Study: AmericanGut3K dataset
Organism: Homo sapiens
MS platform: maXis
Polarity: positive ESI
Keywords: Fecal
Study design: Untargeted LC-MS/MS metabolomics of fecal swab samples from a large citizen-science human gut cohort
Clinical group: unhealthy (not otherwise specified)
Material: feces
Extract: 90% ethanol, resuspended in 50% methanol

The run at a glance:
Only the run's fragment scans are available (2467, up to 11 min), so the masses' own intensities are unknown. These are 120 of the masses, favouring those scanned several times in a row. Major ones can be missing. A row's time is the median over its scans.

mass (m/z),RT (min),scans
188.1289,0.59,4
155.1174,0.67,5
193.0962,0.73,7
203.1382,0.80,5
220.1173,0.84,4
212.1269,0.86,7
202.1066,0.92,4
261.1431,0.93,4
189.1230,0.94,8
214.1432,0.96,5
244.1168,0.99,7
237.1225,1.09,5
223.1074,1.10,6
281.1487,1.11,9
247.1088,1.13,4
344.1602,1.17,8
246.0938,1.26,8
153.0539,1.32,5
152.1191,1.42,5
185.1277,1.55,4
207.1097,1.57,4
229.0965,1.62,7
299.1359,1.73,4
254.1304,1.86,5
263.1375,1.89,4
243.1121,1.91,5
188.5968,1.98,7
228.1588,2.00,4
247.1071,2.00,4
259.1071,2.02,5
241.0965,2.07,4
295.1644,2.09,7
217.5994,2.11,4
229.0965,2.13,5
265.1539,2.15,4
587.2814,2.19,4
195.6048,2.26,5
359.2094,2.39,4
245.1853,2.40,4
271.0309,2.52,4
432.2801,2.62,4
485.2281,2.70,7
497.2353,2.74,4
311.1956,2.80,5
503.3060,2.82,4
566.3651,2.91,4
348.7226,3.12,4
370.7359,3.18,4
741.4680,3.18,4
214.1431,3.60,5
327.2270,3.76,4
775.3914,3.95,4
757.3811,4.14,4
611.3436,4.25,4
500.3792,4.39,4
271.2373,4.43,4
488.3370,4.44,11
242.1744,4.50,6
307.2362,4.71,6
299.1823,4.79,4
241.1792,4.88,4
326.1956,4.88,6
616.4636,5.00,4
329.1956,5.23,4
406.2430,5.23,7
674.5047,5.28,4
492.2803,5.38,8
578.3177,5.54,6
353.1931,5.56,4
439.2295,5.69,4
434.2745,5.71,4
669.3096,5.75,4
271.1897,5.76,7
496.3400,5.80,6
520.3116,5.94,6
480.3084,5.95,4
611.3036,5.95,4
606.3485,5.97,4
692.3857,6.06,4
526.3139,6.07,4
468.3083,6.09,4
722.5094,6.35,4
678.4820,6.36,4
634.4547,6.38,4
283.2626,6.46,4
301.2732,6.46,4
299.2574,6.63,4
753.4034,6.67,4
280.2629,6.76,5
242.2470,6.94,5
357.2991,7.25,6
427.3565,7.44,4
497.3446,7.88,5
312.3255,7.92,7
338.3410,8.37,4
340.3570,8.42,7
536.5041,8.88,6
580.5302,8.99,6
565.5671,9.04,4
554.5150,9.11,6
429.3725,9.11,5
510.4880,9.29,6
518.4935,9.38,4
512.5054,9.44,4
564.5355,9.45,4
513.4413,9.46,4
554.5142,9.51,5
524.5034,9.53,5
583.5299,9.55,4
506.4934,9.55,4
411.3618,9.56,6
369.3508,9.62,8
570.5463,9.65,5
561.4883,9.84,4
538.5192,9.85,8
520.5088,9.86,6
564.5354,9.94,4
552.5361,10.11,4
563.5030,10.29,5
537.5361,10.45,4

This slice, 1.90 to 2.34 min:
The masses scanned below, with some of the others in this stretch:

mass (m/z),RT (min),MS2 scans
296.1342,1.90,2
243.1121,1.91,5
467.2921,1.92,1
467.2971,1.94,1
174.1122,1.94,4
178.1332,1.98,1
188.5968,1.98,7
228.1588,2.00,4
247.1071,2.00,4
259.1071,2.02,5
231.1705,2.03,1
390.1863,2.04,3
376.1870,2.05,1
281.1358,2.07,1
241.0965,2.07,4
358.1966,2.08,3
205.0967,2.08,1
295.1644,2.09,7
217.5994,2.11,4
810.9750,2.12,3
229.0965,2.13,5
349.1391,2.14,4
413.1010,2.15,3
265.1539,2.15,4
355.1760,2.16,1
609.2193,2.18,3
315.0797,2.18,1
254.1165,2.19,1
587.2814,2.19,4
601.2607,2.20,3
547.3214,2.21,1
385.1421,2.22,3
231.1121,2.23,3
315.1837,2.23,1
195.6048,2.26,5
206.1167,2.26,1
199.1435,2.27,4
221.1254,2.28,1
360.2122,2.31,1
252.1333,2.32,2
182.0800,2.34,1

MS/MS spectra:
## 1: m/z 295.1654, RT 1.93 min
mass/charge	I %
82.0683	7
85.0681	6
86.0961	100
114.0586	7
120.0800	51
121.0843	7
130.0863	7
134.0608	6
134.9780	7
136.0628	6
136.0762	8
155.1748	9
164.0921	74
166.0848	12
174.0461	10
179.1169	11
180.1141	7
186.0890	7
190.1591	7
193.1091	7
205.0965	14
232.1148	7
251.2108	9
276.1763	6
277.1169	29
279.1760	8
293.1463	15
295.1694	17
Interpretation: [M+H]+ of C15H22N2O4; a weak lead is H-Leu-Tyr-OH, CC(C)CC(N)C(=O)NC(Cc1ccc(O)cc1)C(=O)O or something close to it. A better scan would help confirm this.
Possible structures for C15H22N2O4 [M+H]+ (probability): H-Leu-Tyr-OH, CC(C)CC(N)C(=O)NC(Cc1ccc(O)cc1)C(=O)O 17% | Ile-Tyr, CCC(C)C(N)C(=O)NC(Cc1ccc(O)cc1)C(=O)O 5% | something else 78%
Assigned peaks: 205.0965: C11H13N2O2+ (loss of C4H10O2) | 190.1591: C13H20N+ | 179.1169: C10H15N2O+ | 164.0921: C6H14NO4+ | 136.0762: C8H10NO+ | 130.0863: C6H12NO2+ | 120.0800: C8H10N+ | 86.0961: C5H12N+

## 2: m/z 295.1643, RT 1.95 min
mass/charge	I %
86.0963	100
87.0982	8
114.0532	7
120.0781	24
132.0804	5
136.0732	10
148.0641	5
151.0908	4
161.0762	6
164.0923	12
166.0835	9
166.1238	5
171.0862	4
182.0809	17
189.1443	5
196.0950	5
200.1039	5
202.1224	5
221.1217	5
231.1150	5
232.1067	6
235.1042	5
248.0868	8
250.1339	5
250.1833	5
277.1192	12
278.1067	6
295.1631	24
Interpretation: [M+H]+ of C15H22N2O4; a weak lead is H-Leu-Tyr-OH, CC(C)CC(N)C(=O)NC(Cc1ccc(O)cc1)C(=O)O or something close to it. Likely class: Carboxylic acids and derivatives.
Possible structures for C15H22N2O4 [M+H]+ (probability): H-Leu-Tyr-OH, CC(C)CC(N)C(=O)NC(Cc1ccc(O)cc1)C(=O)O 22% | Ile-Tyr, CCC(C)C(N)C(=O)NC(Cc1ccc(O)cc1)C(=O)O 6% | something else 72%
Assigned peaks: 295.1631: precursor | 202.1224: C13H16NO+ (loss of C2H7NO3) | 182.0809: C9H12NO3+ | 132.0804: C9H10N+ | 86.0963: C5H12N+

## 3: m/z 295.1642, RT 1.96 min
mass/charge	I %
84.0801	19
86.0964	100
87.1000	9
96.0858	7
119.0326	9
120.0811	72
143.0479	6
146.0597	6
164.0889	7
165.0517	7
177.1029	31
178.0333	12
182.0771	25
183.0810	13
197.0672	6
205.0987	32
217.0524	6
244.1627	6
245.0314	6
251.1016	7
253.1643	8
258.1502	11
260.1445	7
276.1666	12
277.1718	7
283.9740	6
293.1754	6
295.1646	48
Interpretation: Best ion formula, uncertain: C15H23N2O4+.
Assigned peaks: 295.1646: precursor | 251.1016: C12H15N2O4+ (loss of C3H8) | 146.0597: C9H8NO+ | 143.0479: C10H7O+ | 120.0811: C8H10N+ | 119.0326: C4H7O4+ | 86.0964: C5H12N+ | 84.0801: C5H10N+

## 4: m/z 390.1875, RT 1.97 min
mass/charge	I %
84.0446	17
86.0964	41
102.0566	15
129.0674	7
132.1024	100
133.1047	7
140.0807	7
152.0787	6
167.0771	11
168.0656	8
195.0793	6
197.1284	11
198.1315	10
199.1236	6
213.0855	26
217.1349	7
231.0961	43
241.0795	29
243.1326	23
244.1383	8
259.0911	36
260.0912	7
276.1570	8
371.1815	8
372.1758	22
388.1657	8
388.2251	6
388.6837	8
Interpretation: C16H28N3O8+; most likely C16H27N3O8 as [M+H]+. No structure assigned. A better scan would help confirm this.
Possible structures for C16H27N3O8 [M+H]+ (probability): Glu-Glu-Ile, CCC(C)C(NC(=O)C(CCC(=O)O)NC(=O)C(N)CCC(=O)O)C(=O)O 13% | Glu-Glu-Leu, CC(C)CC(NC(=O)C(CCC(=O)O)NC(=O)C(N)CCC(=O)O)C(=O)O 10% | something else 77%
Assigned peaks: 372.1758: C16H26N3O7+ (loss of H2O) | 260.0912: C14H14NO4+ | 259.0911: C10H15N2O6+ | 243.1326: C11H19N2O4+ | 231.0961: C9H15N2O5+ | 213.0855: C9H13N2O4+ | 197.1284: C10H17N2O2+ | 195.0793: C14H11O+ | 168.0656: C8H10NO3+ | 140.0807: C6H10N3O+ | 132.1024: C6H14NO2+ | 86.0964: C5H12N+ | 84.0446: C4H6NO+

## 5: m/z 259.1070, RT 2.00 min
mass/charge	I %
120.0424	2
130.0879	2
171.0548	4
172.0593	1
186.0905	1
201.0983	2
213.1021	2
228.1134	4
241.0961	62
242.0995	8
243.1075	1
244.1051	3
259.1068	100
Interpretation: C14H15N2O3+; most likely C14H14N2O3 as [M+H]+. No structure assigned.
Possible structures for C14H14N2O3 [M+H]+ (probability): CC1CCc2ccc(N)c3c(=O)c(C(=O)O)cn1c23 9% | O=C(O)c1cccc2c(=O)n3c(nc12)CCCCC3 (in silico) 7% | CC1CCc2cc(N)cc3c(=O)c(C(=O)O)cn1c23 4% | something else 80%
Assigned peaks: 259.1068: precursor | 241.0961: C14H13N2O2+ (loss of H2O) | 171.0548: C10H7N2O+ (loss of C4H8O2)

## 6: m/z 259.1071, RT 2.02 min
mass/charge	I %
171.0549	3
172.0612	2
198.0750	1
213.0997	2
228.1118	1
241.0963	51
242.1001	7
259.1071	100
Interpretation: C14H15N2O3+; most likely C14H14N2O3 as [M+H]+. No structure assigned.
Possible structures for C14H14N2O3 [M+H]+ (probability): CC1CCc2ccc(N)c3c(=O)c(C(=O)O)cn1c23 9% | O=C(O)c1cccc2c(=O)n3c(nc12)CCCCC3 (in silico) 7% | CC1CCc2cc(N)cc3c(=O)c(C(=O)O)cn1c23 4% | something else 80%
Assigned peaks: 259.1071: precursor | 241.0963: C14H13N2O2+ (loss of H2O) | 171.0549: C10H7N2O+ (loss of C4H8O2)

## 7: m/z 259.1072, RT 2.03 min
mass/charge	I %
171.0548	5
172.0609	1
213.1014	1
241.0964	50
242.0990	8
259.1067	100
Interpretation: C14H15N2O3+; most likely C14H14N2O3 as [M+H]+. No structure assigned.
Possible structures for C14H14N2O3 [M+H]+ (probability): CC1CCc2ccc(N)c3c(=O)c(C(=O)O)cn1c23 9% | O=C(O)c1cccc2c(=O)n3c(nc12)CCCCC3 (in silico) 7% | CC1CCc2cc(N)cc3c(=O)c(C(=O)O)cn1c23 4% | something else 80%
Assigned peaks: 259.1067: precursor | 241.0964: C14H13N2O2+ (loss of H2O) | 171.0548: C10H7N2O+ (loss of C4H8O2)

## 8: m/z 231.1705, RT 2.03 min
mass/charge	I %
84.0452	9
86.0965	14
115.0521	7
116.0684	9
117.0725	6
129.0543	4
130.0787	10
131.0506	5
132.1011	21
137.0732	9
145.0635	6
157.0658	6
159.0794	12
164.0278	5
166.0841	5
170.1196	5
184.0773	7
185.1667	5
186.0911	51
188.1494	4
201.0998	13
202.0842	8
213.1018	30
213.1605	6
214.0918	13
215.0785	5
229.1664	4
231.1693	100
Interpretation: The ion is C11H23N2O3+. A better scan would help confirm this.

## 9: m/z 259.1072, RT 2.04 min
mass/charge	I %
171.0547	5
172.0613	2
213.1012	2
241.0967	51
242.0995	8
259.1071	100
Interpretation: C14H15N2O3+; most likely C14H14N2O3 as [M+H]+. No structure assigned.
Possible structures for C14H14N2O3 [M+H]+ (probability): CC1CCc2ccc(N)c3c(=O)c(C(=O)O)cn1c23 9% | O=C(O)c1cccc2c(=O)n3c(nc12)CCCCC3 (in silico) 7% | CC1CCc2cc(N)cc3c(=O)c(C(=O)O)cn1c23 4% | something else 80%
Assigned peaks: 259.1071: precursor | 241.0967: C14H13N2O2+ (loss of H2O) | 171.0547: C10H7N2O+ (loss of C4H8O2)

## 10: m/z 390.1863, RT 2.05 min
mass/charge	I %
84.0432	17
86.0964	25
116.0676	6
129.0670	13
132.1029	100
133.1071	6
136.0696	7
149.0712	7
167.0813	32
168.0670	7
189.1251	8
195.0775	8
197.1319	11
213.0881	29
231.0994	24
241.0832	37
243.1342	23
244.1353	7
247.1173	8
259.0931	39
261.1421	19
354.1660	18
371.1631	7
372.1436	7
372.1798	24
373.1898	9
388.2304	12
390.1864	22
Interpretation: Best ion formula, uncertain: C16H28N3O8+.
Possible structures for C16H27N3O8 [M+H]+ (probability): Glu-Glu-Leu, CC(C)CC(NC(=O)C(CCC(=O)O)NC(=O)C(N)CCC(=O)O)C(=O)O 19% | Glu-Glu-Ile, CCC(C)C(NC(=O)C(CCC(=O)O)NC(=O)C(N)CCC(=O)O)C(=O)O 15% | something else 66%
Assigned peaks: 390.1864: precursor | 354.1660: C16H24N3O6+ (loss of 2 H2O) | 259.0931: C13H13N3O3+• | 247.1173: C11H19O6+ | 243.1342: C11H19N2O4+ | 241.0832: C13H11N3O2+• | 213.0881: C12H11N3O+• | 197.1319: C15H17+ | 167.0813: C8H11N2O2+ | 149.0712: C8H9N2O+ | 86.0964: C5H12N+ | 84.0432: C4H6NO+

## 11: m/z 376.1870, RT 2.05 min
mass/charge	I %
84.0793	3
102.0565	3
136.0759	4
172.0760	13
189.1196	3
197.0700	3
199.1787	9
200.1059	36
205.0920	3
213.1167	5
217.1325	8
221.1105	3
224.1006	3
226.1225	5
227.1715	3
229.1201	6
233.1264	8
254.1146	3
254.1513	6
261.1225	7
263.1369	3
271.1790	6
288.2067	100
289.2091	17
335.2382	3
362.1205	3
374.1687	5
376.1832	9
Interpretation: Ranked ion formulas (unconfirmed): C19H26N3O5+ 0.22.

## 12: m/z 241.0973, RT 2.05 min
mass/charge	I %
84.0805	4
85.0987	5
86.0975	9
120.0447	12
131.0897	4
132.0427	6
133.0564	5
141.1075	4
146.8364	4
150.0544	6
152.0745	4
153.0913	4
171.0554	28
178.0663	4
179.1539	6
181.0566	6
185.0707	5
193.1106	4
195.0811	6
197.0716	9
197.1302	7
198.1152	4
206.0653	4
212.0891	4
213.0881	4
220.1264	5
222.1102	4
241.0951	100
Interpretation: Best ion formula, uncertain: C14H13N2O2+.

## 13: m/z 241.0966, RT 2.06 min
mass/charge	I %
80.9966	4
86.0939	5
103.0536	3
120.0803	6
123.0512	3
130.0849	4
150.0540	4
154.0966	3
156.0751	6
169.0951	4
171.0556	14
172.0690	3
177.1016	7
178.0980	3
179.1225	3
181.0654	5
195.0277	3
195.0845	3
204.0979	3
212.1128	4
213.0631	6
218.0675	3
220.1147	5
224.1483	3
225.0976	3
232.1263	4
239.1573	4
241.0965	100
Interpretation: Best ion formula, uncertain: C14H13N2O2+.

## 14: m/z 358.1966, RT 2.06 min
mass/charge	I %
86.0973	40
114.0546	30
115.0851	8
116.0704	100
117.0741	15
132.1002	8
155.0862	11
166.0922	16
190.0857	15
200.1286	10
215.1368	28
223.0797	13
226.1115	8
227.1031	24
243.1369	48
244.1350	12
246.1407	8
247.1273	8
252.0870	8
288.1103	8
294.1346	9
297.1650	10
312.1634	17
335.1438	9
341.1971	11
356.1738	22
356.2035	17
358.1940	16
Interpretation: Best ion formula, uncertain: C16H28N3O6+.
Possible structures for C16H27N3O6 [M+H]+ (probability): Ile-Glu-Pro, CCC(C)C(N)C(=O)NC(CCC(=O)O)C(=O)N1CCCC1C(=O)O 9% | Leu-Glu-Pro, CC(C)CC(N)C(=O)NC(CCC(=O)O)C(=O)N1CCCC1C(=O)O 6% | Glu-Ile-Pro, CCC(C)C(NC(=O)C(N)CCC(=O)O)C(=O)N1CCCC1C(=O)O 6% | Glu-Leu-Pro, CC(C)CC(NC(=O)C(N)CCC(=O)O)C(=O)N1CCCC1C(=O)O 4% | something else 75%
Assigned peaks: 358.1940: precursor | 247.1273: C10H19N2O5+ | 243.1369: C14H17N3O+• | 227.1031: C10H15N2O4+ | 200.1286: C10H18NO3+ | 190.0857: C11H12NO2+ | 116.0704: C5H10NO2+ | 114.0546: C5H8NO2+

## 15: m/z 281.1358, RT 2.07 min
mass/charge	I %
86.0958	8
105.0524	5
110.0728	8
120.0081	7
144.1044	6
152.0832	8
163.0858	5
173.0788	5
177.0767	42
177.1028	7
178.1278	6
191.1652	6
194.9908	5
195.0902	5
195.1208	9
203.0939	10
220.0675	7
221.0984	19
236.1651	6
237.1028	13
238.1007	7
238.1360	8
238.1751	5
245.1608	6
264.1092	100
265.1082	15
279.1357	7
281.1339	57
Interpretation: Precursor loses NH3 to 264.1092. Fragments with one fitting formula: 86.0958 C5H12N+. Ranked ion formulas (unconfirmed): C11H25N2O2S2+ 0.12.

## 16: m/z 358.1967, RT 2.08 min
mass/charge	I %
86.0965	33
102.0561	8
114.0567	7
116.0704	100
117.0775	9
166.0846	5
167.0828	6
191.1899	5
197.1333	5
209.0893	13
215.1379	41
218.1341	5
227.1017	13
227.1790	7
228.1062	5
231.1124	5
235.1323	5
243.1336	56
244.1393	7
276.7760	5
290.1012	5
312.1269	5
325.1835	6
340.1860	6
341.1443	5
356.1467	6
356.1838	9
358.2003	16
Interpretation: C16H28N3O6+; most likely C16H27N3O6 as [M+H]+. No structure assigned. Likely class: Carboxylic acids and derivatives.
Possible structures for C16H27N3O6 [M+H]+ (probability): Glu-Ile-Pro, CCC(C)C(NC(=O)C(N)CCC(=O)O)C(=O)N1CCCC1C(=O)O 15% | Glu-Leu-Pro, CC(C)CC(NC(=O)C(N)CCC(=O)O)C(=O)N1CCCC1C(=O)O 10% | Leu-Glu-Pro, CC(C)CC(N)C(=O)NC(CCC(=O)O)C(=O)N1CCCC1C(=O)O 8% | something else 67%
Assigned peaks: 358.2003: precursor | 340.1860: C16H26N3O5+ (loss of H2O) | 243.1336: C11H19N2O4+ | 235.1323: C14H19O3+ | 231.1124: C13H15N2O2+ | 227.1017: C10H15N2O4+ | 215.1379: C10H19N2O3+ | 116.0704: C5H10NO2+ | 86.0965: C5H12N+

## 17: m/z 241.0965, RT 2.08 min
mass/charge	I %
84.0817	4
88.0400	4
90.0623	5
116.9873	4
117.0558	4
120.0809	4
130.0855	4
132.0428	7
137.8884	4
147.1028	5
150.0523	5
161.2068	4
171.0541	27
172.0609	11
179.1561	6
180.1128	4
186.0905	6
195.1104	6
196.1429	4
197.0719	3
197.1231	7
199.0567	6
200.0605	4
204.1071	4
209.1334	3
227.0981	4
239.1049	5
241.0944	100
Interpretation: Fragments with one fitting formula: 120.0809 C8H10N+.

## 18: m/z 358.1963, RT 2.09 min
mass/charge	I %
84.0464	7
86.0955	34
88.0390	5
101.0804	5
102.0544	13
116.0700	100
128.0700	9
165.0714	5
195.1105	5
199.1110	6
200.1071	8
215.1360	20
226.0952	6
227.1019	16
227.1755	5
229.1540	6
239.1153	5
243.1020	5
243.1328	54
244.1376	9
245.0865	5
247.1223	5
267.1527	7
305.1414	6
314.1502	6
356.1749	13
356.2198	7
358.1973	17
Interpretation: C16H28N3O6+; most likely C16H27N3O6 as [M+H]+. No structure assigned. Likely class: Carboxylic acids and derivatives.
Possible structures for C16H27N3O6 [M+H]+ (probability): Ile-Glu-Pro, CCC(C)C(N)C(=O)NC(CCC(=O)O)C(=O)N1CCCC1C(=O)O 14% | Glu-Ile-Pro, CCC(C)C(NC(=O)C(N)CCC(=O)O)C(=O)N1CCCC1C(=O)O 12% | Glu-Leu-Pro, CC(C)CC(NC(=O)C(N)CCC(=O)O)C(=O)N1CCCC1C(=O)O 7% | Leu-Glu-Pro, CC(C)CC(N)C(=O)NC(CCC(=O)O)C(=O)N1CCCC1C(=O)O 6% | something else 61%
Assigned peaks: 358.1973: precursor | 243.1328: C11H19N2O4+ | 243.1020: C15H15O3+ | 229.1540: C11H21N2O3+ | 227.1755: C12H23N2O2+ | 227.1019: C10H15N2O4+ | 200.1071: C13H14NO+ | 199.1110: C14H15O+ | 128.0700: C6H10NO2+ | 116.0700: C5H10NO2+ | 102.0544: C4H8NO2+ | 88.0390: C3H6NO2+ | 86.0955: C5H12N+

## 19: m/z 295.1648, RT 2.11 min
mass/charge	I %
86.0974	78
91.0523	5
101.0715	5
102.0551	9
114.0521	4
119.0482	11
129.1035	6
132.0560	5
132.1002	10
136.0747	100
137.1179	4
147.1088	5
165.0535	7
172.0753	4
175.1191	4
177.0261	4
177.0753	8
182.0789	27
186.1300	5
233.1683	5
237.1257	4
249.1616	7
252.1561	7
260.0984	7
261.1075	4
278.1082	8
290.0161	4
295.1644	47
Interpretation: [M+H]+ of C15H22N2O4; a weak lead is H-Tyr-Ile-OH, CCC(C)C(NC(=O)C(N)Cc1ccc(O)cc1)C(=O)O or something close to it. Likely class: Carboxylic acids and derivatives. A better scan would help confirm this.
Assigned peaks: 295.1644: precursor | 165.0535: C9H9O3+ | 136.0747: C8H10NO+ | 119.0482: C8H7O+ | 102.0551: C4H8NO2+ | 101.0715: C4H9N2O+

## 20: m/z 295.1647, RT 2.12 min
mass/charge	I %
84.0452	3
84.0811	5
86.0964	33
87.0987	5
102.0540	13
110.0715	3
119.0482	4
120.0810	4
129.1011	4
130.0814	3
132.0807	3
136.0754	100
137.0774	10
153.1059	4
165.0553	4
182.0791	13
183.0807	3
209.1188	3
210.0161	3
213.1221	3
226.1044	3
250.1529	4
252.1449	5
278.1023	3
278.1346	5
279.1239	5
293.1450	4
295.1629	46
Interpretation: [M+H]+ of C15H22N2O4; a weak lead is Ile-Tyr, CCC(C)C(N)C(=O)NC(Cc1ccc(O)cc1)C(=O)O or something close to it. Likely class: Carboxylic acids and derivatives.
Assigned peaks: 295.1629: precursor | 136.0754: C8H10NO+ | 129.1011: C6H13N2O+ | 120.0810: C8H10N+ | 119.0482: C8H7O+ | 102.0540: C4H8NO2+ | 86.0964: C5H12N+ | 84.0811: C5H10N+

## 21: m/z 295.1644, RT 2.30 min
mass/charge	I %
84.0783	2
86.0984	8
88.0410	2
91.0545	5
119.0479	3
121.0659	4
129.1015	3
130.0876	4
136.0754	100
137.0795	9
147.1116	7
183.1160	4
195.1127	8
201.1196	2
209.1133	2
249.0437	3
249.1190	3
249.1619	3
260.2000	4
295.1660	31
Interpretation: [M+H]+ of C15H22N2O4; a weak lead is H-Tyr-Ile-OH, CCC(C)C(NC(=O)C(N)Cc1ccc(O)cc1)C(=O)O or something close to it. Likely class: Carboxylic acids and derivatives. A better scan would help confirm this.
Assigned peaks: 295.1660: precursor | 195.1127: C10H15N2O2+ | 183.1160: C14H15+ | 147.1116: C6H15N2O2+ | 136.0754: C8H10NO+ | 91.0545: C7H7+

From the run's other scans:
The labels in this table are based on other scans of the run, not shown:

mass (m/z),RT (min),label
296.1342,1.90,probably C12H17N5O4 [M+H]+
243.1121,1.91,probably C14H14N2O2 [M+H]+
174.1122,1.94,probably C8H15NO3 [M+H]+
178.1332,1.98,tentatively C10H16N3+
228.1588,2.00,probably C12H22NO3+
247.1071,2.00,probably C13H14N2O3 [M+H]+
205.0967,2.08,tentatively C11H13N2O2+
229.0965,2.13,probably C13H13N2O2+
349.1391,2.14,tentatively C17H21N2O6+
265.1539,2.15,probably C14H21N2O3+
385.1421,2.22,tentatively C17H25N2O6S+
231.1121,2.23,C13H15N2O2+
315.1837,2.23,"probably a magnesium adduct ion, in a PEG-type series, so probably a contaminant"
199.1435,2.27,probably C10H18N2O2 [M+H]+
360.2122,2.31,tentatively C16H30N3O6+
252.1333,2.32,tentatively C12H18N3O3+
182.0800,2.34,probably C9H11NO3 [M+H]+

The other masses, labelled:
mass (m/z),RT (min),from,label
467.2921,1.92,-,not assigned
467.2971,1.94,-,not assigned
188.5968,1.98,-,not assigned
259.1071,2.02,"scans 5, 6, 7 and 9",probably C14H14N2O3 [M+H]+
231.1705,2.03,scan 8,probably C11H23N2O3+
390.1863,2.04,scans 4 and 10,probably C16H27N3O8 [M+H]+
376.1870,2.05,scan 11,not assigned
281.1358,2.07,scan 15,not assigned
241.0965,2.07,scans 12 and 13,tentatively C14H13N2O2+
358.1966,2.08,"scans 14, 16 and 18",probably C16H27N3O6 [M+H]+
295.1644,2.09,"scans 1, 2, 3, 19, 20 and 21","tentatively H-Leu-Tyr-OH or an isomer, C15H22N2O4 [M+H]+"
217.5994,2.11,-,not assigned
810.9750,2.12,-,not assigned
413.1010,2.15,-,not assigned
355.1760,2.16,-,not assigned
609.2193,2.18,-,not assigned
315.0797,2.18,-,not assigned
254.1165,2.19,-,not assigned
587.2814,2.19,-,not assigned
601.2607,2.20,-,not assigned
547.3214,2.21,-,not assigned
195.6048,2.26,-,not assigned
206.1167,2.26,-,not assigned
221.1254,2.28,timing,probably [M+Na]+ of the molecule that gives 199.1435 (C10H18N2O2)

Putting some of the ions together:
- At 2.27 min, 2 masses probably come from one molecule, C10H18N2O2: 199.1435 [M+H]+ and 221.1254 [M+Na]+.